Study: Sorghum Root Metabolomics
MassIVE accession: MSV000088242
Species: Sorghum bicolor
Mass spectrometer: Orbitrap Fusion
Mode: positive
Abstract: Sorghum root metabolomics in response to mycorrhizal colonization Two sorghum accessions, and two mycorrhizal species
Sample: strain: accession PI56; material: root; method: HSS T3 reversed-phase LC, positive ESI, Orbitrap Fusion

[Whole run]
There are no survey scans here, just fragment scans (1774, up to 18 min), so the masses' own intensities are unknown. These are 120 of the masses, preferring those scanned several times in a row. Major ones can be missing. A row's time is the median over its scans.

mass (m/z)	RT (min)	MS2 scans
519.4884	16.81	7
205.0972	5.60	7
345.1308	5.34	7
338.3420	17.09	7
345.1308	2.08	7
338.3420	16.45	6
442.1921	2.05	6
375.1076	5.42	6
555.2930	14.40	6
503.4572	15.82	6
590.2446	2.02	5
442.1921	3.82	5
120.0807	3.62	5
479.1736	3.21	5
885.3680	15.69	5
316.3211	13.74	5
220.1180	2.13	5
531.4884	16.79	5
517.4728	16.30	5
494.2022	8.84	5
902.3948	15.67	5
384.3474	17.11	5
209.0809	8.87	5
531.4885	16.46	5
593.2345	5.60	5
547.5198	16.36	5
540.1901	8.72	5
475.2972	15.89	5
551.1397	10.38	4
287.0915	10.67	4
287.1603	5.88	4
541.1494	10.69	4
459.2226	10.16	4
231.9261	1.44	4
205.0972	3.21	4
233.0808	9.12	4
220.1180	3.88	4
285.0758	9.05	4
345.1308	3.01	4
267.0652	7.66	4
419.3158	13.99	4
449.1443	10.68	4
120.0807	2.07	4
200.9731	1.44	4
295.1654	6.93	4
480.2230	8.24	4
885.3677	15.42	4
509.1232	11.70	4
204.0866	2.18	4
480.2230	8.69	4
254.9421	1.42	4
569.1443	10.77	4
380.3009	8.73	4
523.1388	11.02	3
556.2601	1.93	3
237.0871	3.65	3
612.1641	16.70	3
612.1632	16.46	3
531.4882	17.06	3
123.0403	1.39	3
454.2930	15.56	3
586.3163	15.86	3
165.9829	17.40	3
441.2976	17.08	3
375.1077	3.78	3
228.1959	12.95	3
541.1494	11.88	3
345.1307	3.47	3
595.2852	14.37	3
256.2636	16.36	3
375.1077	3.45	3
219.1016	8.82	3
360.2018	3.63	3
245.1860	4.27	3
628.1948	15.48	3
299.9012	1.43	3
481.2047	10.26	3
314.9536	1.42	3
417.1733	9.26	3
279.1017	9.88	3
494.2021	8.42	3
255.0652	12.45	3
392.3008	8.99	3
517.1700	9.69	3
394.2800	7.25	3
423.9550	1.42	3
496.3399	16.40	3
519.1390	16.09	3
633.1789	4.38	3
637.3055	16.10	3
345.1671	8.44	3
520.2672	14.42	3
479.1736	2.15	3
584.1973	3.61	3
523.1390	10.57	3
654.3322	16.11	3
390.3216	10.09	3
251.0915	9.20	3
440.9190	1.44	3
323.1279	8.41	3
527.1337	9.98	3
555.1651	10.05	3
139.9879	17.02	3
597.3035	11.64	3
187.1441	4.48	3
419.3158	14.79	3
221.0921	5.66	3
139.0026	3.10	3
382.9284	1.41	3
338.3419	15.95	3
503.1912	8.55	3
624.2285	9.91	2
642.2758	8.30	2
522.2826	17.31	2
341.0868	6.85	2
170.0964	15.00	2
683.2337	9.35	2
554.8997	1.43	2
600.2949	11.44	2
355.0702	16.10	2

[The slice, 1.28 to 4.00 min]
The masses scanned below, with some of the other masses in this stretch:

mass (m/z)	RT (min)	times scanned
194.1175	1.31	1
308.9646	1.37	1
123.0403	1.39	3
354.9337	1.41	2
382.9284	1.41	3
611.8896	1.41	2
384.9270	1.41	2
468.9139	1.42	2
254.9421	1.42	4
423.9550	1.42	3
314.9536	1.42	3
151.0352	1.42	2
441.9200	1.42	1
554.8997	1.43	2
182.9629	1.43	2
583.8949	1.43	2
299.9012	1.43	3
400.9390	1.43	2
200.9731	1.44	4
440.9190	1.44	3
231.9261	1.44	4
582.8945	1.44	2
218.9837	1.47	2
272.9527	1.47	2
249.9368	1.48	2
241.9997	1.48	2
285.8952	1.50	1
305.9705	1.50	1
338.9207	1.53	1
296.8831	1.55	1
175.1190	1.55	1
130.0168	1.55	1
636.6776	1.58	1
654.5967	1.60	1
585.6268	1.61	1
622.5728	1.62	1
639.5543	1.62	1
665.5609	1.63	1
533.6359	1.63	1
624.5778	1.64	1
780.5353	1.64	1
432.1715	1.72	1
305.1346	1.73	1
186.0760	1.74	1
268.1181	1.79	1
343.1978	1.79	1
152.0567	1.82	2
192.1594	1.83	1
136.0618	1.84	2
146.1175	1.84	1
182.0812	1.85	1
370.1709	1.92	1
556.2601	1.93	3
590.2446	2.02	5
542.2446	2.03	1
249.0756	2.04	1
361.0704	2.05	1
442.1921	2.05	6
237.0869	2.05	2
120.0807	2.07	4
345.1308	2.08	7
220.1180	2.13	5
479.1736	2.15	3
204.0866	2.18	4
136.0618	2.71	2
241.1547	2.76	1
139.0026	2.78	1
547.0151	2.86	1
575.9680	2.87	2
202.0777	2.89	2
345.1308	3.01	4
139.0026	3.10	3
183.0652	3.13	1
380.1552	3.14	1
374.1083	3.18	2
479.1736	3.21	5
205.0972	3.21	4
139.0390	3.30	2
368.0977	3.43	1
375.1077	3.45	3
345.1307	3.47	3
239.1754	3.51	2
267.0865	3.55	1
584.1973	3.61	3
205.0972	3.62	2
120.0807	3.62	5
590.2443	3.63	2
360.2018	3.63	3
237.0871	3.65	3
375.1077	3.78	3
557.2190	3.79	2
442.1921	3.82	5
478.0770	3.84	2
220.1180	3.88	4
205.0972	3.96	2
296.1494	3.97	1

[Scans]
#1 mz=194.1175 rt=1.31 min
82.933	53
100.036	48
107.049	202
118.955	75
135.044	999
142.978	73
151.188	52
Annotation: Composition C11H16NO2+; not identified further. Estimated probability 0.99.
Assigned peaks:
  107.049: C7H7O+ (loss of C4H9NO)
  135.044: C8H7O2+ (loss of C3H9N)

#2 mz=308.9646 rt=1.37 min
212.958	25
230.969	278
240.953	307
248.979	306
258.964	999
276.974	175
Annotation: Likely inorganic or metal-containing ion. Estimated probability 0.65.

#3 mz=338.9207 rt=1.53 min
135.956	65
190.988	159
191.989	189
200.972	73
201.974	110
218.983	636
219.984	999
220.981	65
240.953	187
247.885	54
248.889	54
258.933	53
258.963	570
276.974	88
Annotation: Likely inorganic or metal-containing ion. Estimated probability 0.80.

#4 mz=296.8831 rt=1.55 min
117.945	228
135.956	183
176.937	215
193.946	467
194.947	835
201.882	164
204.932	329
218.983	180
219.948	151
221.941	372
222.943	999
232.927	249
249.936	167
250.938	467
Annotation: Likely inorganic or metal-containing ion. Estimated probability 0.65.

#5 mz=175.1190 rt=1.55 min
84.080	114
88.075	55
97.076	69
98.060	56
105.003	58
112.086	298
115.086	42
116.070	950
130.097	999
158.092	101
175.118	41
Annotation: [M+H]+ of C6H14N4O2: Arginine, NC(N)=NCCCC(N)C(=O)O. Estimated probability 0.91.
Candidates for C6H14N4O2 [M+H]+, with the chance of each:
  Arginine, NC(N)=NCCCC(N)C(=O)O: 0.91
  none of these: 0.09
Assigned peaks:
  84.080: C5H10N+ (loss of CH5N3O2)
  88.075: C4H10NO+ (loss of C2H5N3O)
  97.076: C5H9N2+ (loss of CH6N2O2)
  98.060: C5H8NO+ (loss of CH7N3O)
  112.086: C5H10N3+ (loss of CH5NO2)
  115.086: C5H11N2O+ (loss of CH4N2O)
  116.070: C5H10NO2+ (loss of CH5N3)
  130.097: C5H12N3O+ (loss of CH3NO)
  158.092: C6H12N3O2+ (loss of NH3)
  175.118: C6H15N4O2+ (precursor)

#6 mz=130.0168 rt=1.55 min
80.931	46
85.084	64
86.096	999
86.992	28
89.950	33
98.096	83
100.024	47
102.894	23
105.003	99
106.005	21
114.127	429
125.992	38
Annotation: No confident formula. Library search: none.

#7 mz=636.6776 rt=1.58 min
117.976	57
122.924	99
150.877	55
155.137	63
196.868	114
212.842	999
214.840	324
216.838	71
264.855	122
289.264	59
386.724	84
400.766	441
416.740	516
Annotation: Likely inorganic or metal-containing ion. Estimated probability 0.65.

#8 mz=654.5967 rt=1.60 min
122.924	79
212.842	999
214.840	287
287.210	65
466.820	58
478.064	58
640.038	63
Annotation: Likely inorganic or metal-containing ion. Estimated probability 0.65.

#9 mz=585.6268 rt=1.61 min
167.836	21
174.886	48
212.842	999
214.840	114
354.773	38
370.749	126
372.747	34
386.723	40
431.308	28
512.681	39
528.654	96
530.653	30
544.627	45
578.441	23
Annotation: Likely inorganic or metal-containing ion. Estimated probability 0.65.

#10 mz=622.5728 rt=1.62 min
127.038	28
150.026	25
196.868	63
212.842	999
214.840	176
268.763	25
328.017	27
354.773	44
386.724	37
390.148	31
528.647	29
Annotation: Likely inorganic or metal-containing ion. Estimated probability 0.65.

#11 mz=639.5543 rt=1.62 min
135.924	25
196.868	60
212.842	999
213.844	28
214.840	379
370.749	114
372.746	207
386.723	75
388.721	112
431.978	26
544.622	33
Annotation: Likely inorganic or metal-containing ion. Estimated probability 0.80.

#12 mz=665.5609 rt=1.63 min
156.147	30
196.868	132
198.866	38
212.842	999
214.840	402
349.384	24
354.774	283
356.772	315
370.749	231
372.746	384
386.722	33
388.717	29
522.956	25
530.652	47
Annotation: Likely inorganic or metal-containing ion. Estimated probability 0.80.

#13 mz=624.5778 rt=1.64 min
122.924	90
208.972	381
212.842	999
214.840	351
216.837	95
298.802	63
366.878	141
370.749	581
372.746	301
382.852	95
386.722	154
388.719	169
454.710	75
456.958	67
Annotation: Likely inorganic or metal-containing ion. Estimated probability 0.65.

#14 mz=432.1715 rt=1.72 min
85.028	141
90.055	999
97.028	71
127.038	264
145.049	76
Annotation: Tentative composition C15H30NO13+. Another ion of the same compound would help confirm this. Estimated probability 0.80.
Assigned peaks:
  85.028: C4H5O2+
  90.055: C3H8NO2+
  97.028: C5H5O2+
  127.038: C6H7O3+
  145.049: C6H9O4+

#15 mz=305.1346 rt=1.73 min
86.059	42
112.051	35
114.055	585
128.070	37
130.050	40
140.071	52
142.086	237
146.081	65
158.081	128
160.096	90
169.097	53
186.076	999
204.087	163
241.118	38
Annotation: [M+H]+, C12H20N2O7, OC(=O)C1CCN1CCC(NCCC(O)C(=O)O)C(=O)O, Deoxymugineic acid (DMA) [level 2]. Compound class: Carboxylic acids and derivatives.
Assigned peaks:
  86.059: C4H8NO+
  114.055: C5H8NO2+
  128.070: C6H10NO2+
  130.050: C5H8NO3+
  140.071: C7H10NO2+
  142.086: C7H12NO2+
  146.081: C6H12NO3+
  158.081: C7H12NO3+
  160.096: C7H14NO3+
  169.097: C8H13N2O2+
  186.076: C8H12NO4+
  204.087: C8H14NO5+
  241.118: C11H17N2O4+ (loss of CH2O2 + H2O)

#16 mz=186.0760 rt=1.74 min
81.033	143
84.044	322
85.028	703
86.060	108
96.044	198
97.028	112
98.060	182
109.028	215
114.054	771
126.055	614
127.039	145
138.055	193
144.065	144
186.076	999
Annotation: Composition C8H12NO4+; not identified further. Estimated probability 1.00.
Assigned peaks:
  81.033: C5H5O+
  84.044: C4H6NO+
  85.028: C4H5O2+
  86.060: C4H8NO+
  96.044: C5H6NO+ (loss of C3H6O3)
  97.028: C5H5O2+ (loss of C3H7NO2)
  98.060: C5H8NO+ (loss of C3H4O3)
  109.028: C6H5O2+ (loss of C2H7NO2)
  114.054: C5H8NO2+ (loss of C3H4O2)
  126.055: C6H8NO2+ (loss of C2H4O2)
  127.039: C6H7O3+ (loss of C2H5NO)
  138.055: C7H8NO2+ (loss of CH4O2)
  144.065: C6H10NO3+ (loss of C2H2O)
  186.076: C8H12NO4+ (precursor)

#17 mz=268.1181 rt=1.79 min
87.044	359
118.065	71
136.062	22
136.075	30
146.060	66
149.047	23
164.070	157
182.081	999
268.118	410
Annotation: Likely formula C13H17NO5 ([M+H]+, ion C13H18NO5+). Estimated probability 0.73.
Assigned peaks:
  87.044: C4H7O2+
  118.065: C8H8N+
  146.060: C9H8NO+
  164.070: C9H10NO2+
  182.081: C9H12NO3+ (loss of C4H6O2)
  268.118: C13H18NO5+ (precursor)

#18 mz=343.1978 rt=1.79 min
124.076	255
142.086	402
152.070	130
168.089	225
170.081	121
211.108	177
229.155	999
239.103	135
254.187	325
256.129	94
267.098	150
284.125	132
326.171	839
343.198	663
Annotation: Composition C15H27N4O5+; not identified further. Estimated probability 0.94.
Assigned peaks:
  124.076: C7H10NO+
  142.086: C7H12NO2+
  152.070: C8H10NO2+
  168.089: C8H12N2O2+•
  170.081: C8H12NO3+
  211.108: C10H15N2O3+
  229.155: C11H21N2O3+
  256.129: C11H18N3O4+ (loss of C4H9NO)
  343.198: C15H27N4O5+ (precursor)

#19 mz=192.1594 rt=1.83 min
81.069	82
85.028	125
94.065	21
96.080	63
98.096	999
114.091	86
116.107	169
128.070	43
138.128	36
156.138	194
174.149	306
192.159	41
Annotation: Tentative: Triisopropanolamine (C9H21NO3, [M+H]+), CC(O)CN(CC(C)O)CC(C)O, or a close isomer.
Assigned peaks:
  81.069: C6H9+
  94.065: C6H8N+
  96.080: C6H10N+
  98.096: C6H12N+
  114.091: C6H12NO+
  116.107: C6H14NO+ (loss of C3H8O2)
  138.128: C9H16N+ (loss of 3 H2O)
  156.138: C9H18NO+ (loss of 2 H2O)
  174.149: C9H20NO2+ (loss of H2O)
  192.159: C9H22NO3+ (precursor)

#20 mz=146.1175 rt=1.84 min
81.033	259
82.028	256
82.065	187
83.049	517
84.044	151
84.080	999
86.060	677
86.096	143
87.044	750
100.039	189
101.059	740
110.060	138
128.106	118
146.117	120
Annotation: Composition C7H16NO2+; not identified further. Estimated probability 1.00. Likely class: Fatty Acyls.
Assigned peaks:
  82.065: C5H8N+
  83.049: C5H7O+
  84.044: C4H6NO+
  84.080: C5H10N+ (loss of C2H6O2)
  86.060: C4H8NO+ (loss of C3H8O)
  86.096: C5H12N+ (loss of C2H4O2)
  87.044: C4H7O2+ (loss of C3H9N)
  101.059: C5H9O2+ (loss of C2H7N)
  128.106: C7H14NO+ (loss of H2O)
  146.117: C7H16NO2+ (precursor)

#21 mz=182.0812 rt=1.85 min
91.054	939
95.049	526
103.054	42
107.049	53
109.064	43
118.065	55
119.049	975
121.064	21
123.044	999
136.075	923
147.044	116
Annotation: [M+H]+, C9H11NO3, NC(Cc1ccc(O)cc1)C(=O)O, Tyrosine [level 2]. Belongs to Carboxylic acids and derivatives.
Assigned peaks:
  91.054: C7H7+ benzyl/tropylium
  95.049: C6H7O+ (loss of C3H5NO2)
  103.054: C8H7+ (loss of CH5NO3)
  118.065: C8H8N+ (loss of CH2O2 + H2O)
  119.049: C8H7O+ (loss of CH5NO2)
  123.044: C7H7O2+ (loss of C2H5NO)
  136.075: C8H10NO+ tyrosine immonium
  147.044: C9H7O2+ (loss of H2O + NH3)

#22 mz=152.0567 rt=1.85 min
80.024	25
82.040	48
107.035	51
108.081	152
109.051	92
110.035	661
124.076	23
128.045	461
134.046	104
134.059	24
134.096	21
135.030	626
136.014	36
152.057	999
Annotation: guanine, C5H5N5O, [M+H]+, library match (level 2). SMILES Nc1nc(=O)c2[nH]cnc2[nH]1.
Assigned peaks:
  109.051: C4H5N4+ (loss of HNCO)
  110.035: C4H4N3O+ (loss of CH2N2)
  134.046: C5H4N5+ (loss of H2O)
  135.030: C5H3N4O+ (loss of NH3)
  152.057: C5H6N5O+ (precursor)

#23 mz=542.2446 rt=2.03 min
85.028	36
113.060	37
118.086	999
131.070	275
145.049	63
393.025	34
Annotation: Tentative composition C22H40NO14+. Estimated probability 0.53.
Assigned peaks:
  118.086: C5H12NO2+
  131.070: C6H11O3+
  145.049: C6H9O4+

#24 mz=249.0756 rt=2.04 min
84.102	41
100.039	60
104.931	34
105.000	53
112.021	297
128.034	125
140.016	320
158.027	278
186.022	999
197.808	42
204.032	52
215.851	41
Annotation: By mass alone: 128.034 C5H6NO3+, 100.039 C4H6NO2+. No confident formula. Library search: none.

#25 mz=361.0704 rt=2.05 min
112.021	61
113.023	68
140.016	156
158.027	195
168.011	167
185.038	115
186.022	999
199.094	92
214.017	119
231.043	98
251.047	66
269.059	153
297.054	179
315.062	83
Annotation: Losses from the precursor: CH2O2 + H2O to 297.054, C6H8O6 to 185.038. Formula candidates: C13H17N2O8S+, score 0.69. The first would be C13H16N2O8S as [M+H]+. Assuming C13H17N2O8S+: fragments: 297.054 C12H13N2O5S+, 269.059 C11H13N2O4S+, 251.047 C11H11N2O3S+, 231.043 C8H11N2O4S+, 214.017 C8H8NO4S+, 186.022 C7H8NO3S+, 185.038 C7H9N2O2S+, 168.011 C7H6NO2S+, 158.027 C6H8NO2S+, 140.016 C6H6NOS+, 113.023 C5H5O3+, 112.021 C5H6NS+. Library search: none.

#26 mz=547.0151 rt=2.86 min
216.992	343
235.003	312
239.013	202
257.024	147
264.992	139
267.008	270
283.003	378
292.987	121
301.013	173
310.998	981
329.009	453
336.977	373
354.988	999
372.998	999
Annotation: Formula candidates: C21H16NaO14S+, score 0.09. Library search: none.

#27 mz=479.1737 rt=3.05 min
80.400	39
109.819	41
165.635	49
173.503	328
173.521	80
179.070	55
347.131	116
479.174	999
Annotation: Tentative composition C18H32NaO13+.

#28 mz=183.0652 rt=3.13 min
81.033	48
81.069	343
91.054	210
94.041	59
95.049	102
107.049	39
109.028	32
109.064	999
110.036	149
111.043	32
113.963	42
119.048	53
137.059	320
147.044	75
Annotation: Composition C9H11O4+; not identified further. Estimated probability 1.00.
Assigned peaks:
  81.033: C5H5O+
  81.069: C6H9+
  91.054: C7H7+ (loss of C2H4O4)
  95.049: C6H7O+ (loss of C3H4O3)
  109.064: C7H9O+ (loss of C2H2O3)
  110.036: C6H6O2+•
  119.048: C8H7O+ (loss of CH2O2 + H2O)
  137.059: C8H9O2+ (loss of CH2O2)
  147.044: C9H7O2+ (loss of 2 H2O)

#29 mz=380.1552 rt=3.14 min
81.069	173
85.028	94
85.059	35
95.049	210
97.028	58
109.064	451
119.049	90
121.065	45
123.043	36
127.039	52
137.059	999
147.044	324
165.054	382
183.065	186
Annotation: Likely formula C15H22O10 ([M+NH4]+, ion C15H26NO10+). Estimated probability 0.96.
Candidates for C15H22O10 [M+NH4]+, with the chance of each:
  Antirrhinoside, CC12OC1C(O)C1(O)C=COC(OC3OC(CO)C(O)C(O)C3O)C12: 0.07
  catalpol, OCC1OC(OC2OC=CC3C(O)C4OC4(CO)C23)C(O)C(O)C1O: 0.05
  none of these: 0.88
Assigned peaks:
  81.069: C6H9+
  85.028: C4H5O2+
  95.049: C6H7O+
  97.028: C5H5O2+
  109.064: C7H9O+
  119.049: C8H7O+
  121.065: C8H9O+
  127.039: C6H7O3+
  137.059: C8H9O2+
  147.044: C9H7O2+
  165.054: C9H9O3+
  183.065: C9H11O4+

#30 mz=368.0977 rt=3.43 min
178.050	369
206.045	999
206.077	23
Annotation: Tentative composition C16H18NO9+. Estimated probability 0.86.
Assigned peaks:
  178.050: C9H8NO3+
  206.045: C10H8NO4+

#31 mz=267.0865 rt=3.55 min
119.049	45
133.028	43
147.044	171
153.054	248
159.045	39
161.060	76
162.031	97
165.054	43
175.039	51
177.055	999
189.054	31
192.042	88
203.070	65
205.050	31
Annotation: Composition C13H15O6+; not identified further. Estimated probability 1.00.
Assigned peaks:
  119.049: C8H7O+
  133.028: C8H5O2+
  147.044: C9H7O2+
  153.054: C8H9O3+
  161.060: C10H9O2+
  165.054: C9H9O3+
  175.039: C10H7O3+ (loss of C3H8O3)
  177.055: C10H9O3+ (loss of C3H6O3)
  203.070: C12H11O3+ (loss of CH2O2 + H2O)

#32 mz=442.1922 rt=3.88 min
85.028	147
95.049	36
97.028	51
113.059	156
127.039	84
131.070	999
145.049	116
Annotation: Likely formula C17H28O12 ([M+NH4]+, ion C17H32NO12+). Estimated probability 0.99.
Assigned peaks:
  85.028: C4H5O2+
  97.028: C5H5O2+
  113.059: C6H9O2+
  127.039: C6H7O3+
  131.070: C6H11O3+
  145.049: C6H9O4+

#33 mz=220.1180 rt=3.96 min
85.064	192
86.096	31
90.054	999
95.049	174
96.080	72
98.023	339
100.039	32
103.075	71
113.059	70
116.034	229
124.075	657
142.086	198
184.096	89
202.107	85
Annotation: C9H17NO5, seen as [M+H]+. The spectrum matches pantothenic acid, CC(C)(CO)C(O)C(=O)NCCC(=O)O (MSI level 2).
Assigned peaks:
  85.064: C5H9O+
  90.054: C3H8NO2+
  95.049: C6H7O+
  98.023: C4H4NO2+
  116.034: C4H6NO3+
  124.075: C7H10NO+
  142.086: C7H12NO2+ (loss of C2H6O3)
  184.096: C9H14NO3+ (loss of 2 H2O)
  202.107: C9H16NO4+ (loss of H2O)

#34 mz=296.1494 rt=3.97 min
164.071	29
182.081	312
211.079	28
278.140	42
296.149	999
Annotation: Likely formula C15H21NO5 ([M+H]+, ion C15H22NO5+). Estimated probability 0.89.
Candidates for C15H21NO5 [M+H]+, with the chance of each:
  CCC1CCC(=O)NC2C(CC=O)CC(C(=O)O)=CC2O1: 0.10
  3-[2-[[4-(hydroxymethyl)oxan-4-yl]amino]ethoxy]benzoic acid, O=C(O)c1cccc(OCCNC2(CO)CCOCC2)c1: 0.03
  none of these: 0.87
Assigned peaks:
  164.071: C9H10NO2+
  182.081: C9H12NO3+
  296.149: C15H22NO5+ (precursor)

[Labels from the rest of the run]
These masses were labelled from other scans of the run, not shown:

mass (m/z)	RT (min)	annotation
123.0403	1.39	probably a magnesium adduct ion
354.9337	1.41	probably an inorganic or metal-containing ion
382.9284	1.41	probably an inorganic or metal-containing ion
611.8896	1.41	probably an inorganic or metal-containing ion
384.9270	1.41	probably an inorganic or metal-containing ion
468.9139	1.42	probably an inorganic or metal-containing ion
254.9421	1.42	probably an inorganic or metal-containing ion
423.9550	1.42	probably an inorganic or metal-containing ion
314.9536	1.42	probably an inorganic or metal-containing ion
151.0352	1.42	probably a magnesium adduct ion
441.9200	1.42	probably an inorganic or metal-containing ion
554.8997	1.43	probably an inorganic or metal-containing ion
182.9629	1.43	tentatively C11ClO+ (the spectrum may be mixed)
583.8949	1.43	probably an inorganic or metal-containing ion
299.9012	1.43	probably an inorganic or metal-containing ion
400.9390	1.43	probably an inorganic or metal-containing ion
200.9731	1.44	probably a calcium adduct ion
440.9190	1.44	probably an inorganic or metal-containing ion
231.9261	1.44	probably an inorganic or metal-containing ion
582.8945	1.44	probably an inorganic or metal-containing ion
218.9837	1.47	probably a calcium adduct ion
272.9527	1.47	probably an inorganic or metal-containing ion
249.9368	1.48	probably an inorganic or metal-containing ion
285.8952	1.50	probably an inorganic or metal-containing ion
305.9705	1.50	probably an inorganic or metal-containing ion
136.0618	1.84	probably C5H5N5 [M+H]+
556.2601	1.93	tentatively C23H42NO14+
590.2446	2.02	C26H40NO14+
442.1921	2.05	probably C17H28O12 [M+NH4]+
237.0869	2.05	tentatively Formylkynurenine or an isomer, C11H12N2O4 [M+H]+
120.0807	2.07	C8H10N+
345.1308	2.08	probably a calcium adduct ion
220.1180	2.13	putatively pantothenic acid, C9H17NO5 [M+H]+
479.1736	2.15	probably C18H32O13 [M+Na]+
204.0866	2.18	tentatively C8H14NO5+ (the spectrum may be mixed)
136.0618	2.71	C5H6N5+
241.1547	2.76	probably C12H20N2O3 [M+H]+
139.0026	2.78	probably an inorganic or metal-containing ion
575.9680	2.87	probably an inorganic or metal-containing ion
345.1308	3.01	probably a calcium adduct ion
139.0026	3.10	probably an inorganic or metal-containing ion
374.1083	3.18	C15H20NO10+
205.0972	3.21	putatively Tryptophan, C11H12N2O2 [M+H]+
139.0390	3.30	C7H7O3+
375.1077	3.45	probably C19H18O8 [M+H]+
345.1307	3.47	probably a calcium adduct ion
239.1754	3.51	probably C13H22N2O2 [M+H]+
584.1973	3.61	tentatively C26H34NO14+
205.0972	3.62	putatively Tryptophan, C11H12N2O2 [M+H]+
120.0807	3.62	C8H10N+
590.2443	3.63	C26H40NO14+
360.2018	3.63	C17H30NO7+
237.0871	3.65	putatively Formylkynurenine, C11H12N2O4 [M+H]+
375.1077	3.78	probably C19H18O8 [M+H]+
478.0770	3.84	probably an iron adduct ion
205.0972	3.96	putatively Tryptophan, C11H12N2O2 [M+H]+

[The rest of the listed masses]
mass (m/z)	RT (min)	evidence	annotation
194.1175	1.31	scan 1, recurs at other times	C11H16NO2+ (perhaps background, or a peak's tail)
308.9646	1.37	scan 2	probably an inorganic or metal-containing ion
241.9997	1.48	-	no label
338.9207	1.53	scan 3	probably an inorganic or metal-containing ion
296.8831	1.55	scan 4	probably an inorganic or metal-containing ion
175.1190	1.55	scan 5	Arginine, C6H14N4O2 [M+H]+
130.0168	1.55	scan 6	no label
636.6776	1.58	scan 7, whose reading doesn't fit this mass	no label
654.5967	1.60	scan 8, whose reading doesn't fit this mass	no label
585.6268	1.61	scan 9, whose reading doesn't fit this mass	no label
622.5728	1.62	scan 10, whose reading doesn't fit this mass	no label
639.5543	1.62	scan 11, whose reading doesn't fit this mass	no label
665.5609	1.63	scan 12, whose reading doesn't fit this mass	no label
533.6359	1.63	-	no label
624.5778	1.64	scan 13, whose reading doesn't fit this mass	no label
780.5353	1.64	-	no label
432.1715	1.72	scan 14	tentatively C15H30NO13+
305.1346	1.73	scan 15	putatively Deoxymugineic acid (DMA), C12H20N2O7 [M+H]+
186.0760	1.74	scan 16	C8H12NO4+
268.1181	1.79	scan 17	probably C13H17NO5 [M+H]+
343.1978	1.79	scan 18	C15H27N4O5+
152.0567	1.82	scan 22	putatively guanine, C5H5N5O [M+H]+
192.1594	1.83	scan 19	tentatively Triisopropanolamine or an isomer, C9H21NO3 [M+H]+, usually a lab contaminant
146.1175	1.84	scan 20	C7H16NO2+
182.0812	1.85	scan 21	putatively Tyrosine, C9H11NO3 [M+H]+
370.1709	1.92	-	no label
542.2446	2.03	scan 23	tentatively C22H40NO14+
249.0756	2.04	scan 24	no label
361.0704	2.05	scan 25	no label
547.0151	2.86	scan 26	no label
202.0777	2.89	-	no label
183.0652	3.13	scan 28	C9H11O4+
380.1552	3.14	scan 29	probably C15H22O10 [M+NH4]+
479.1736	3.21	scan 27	tentatively C18H32NaO13+
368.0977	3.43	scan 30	tentatively C16H18NO9+
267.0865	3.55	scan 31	C13H15O6+
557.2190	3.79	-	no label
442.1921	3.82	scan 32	probably C17H28O12 [M+NH4]+
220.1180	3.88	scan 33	putatively pantothenic acid, C9H17NO5 [M+H]+
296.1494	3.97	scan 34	probably C15H21NO5 [M+H]+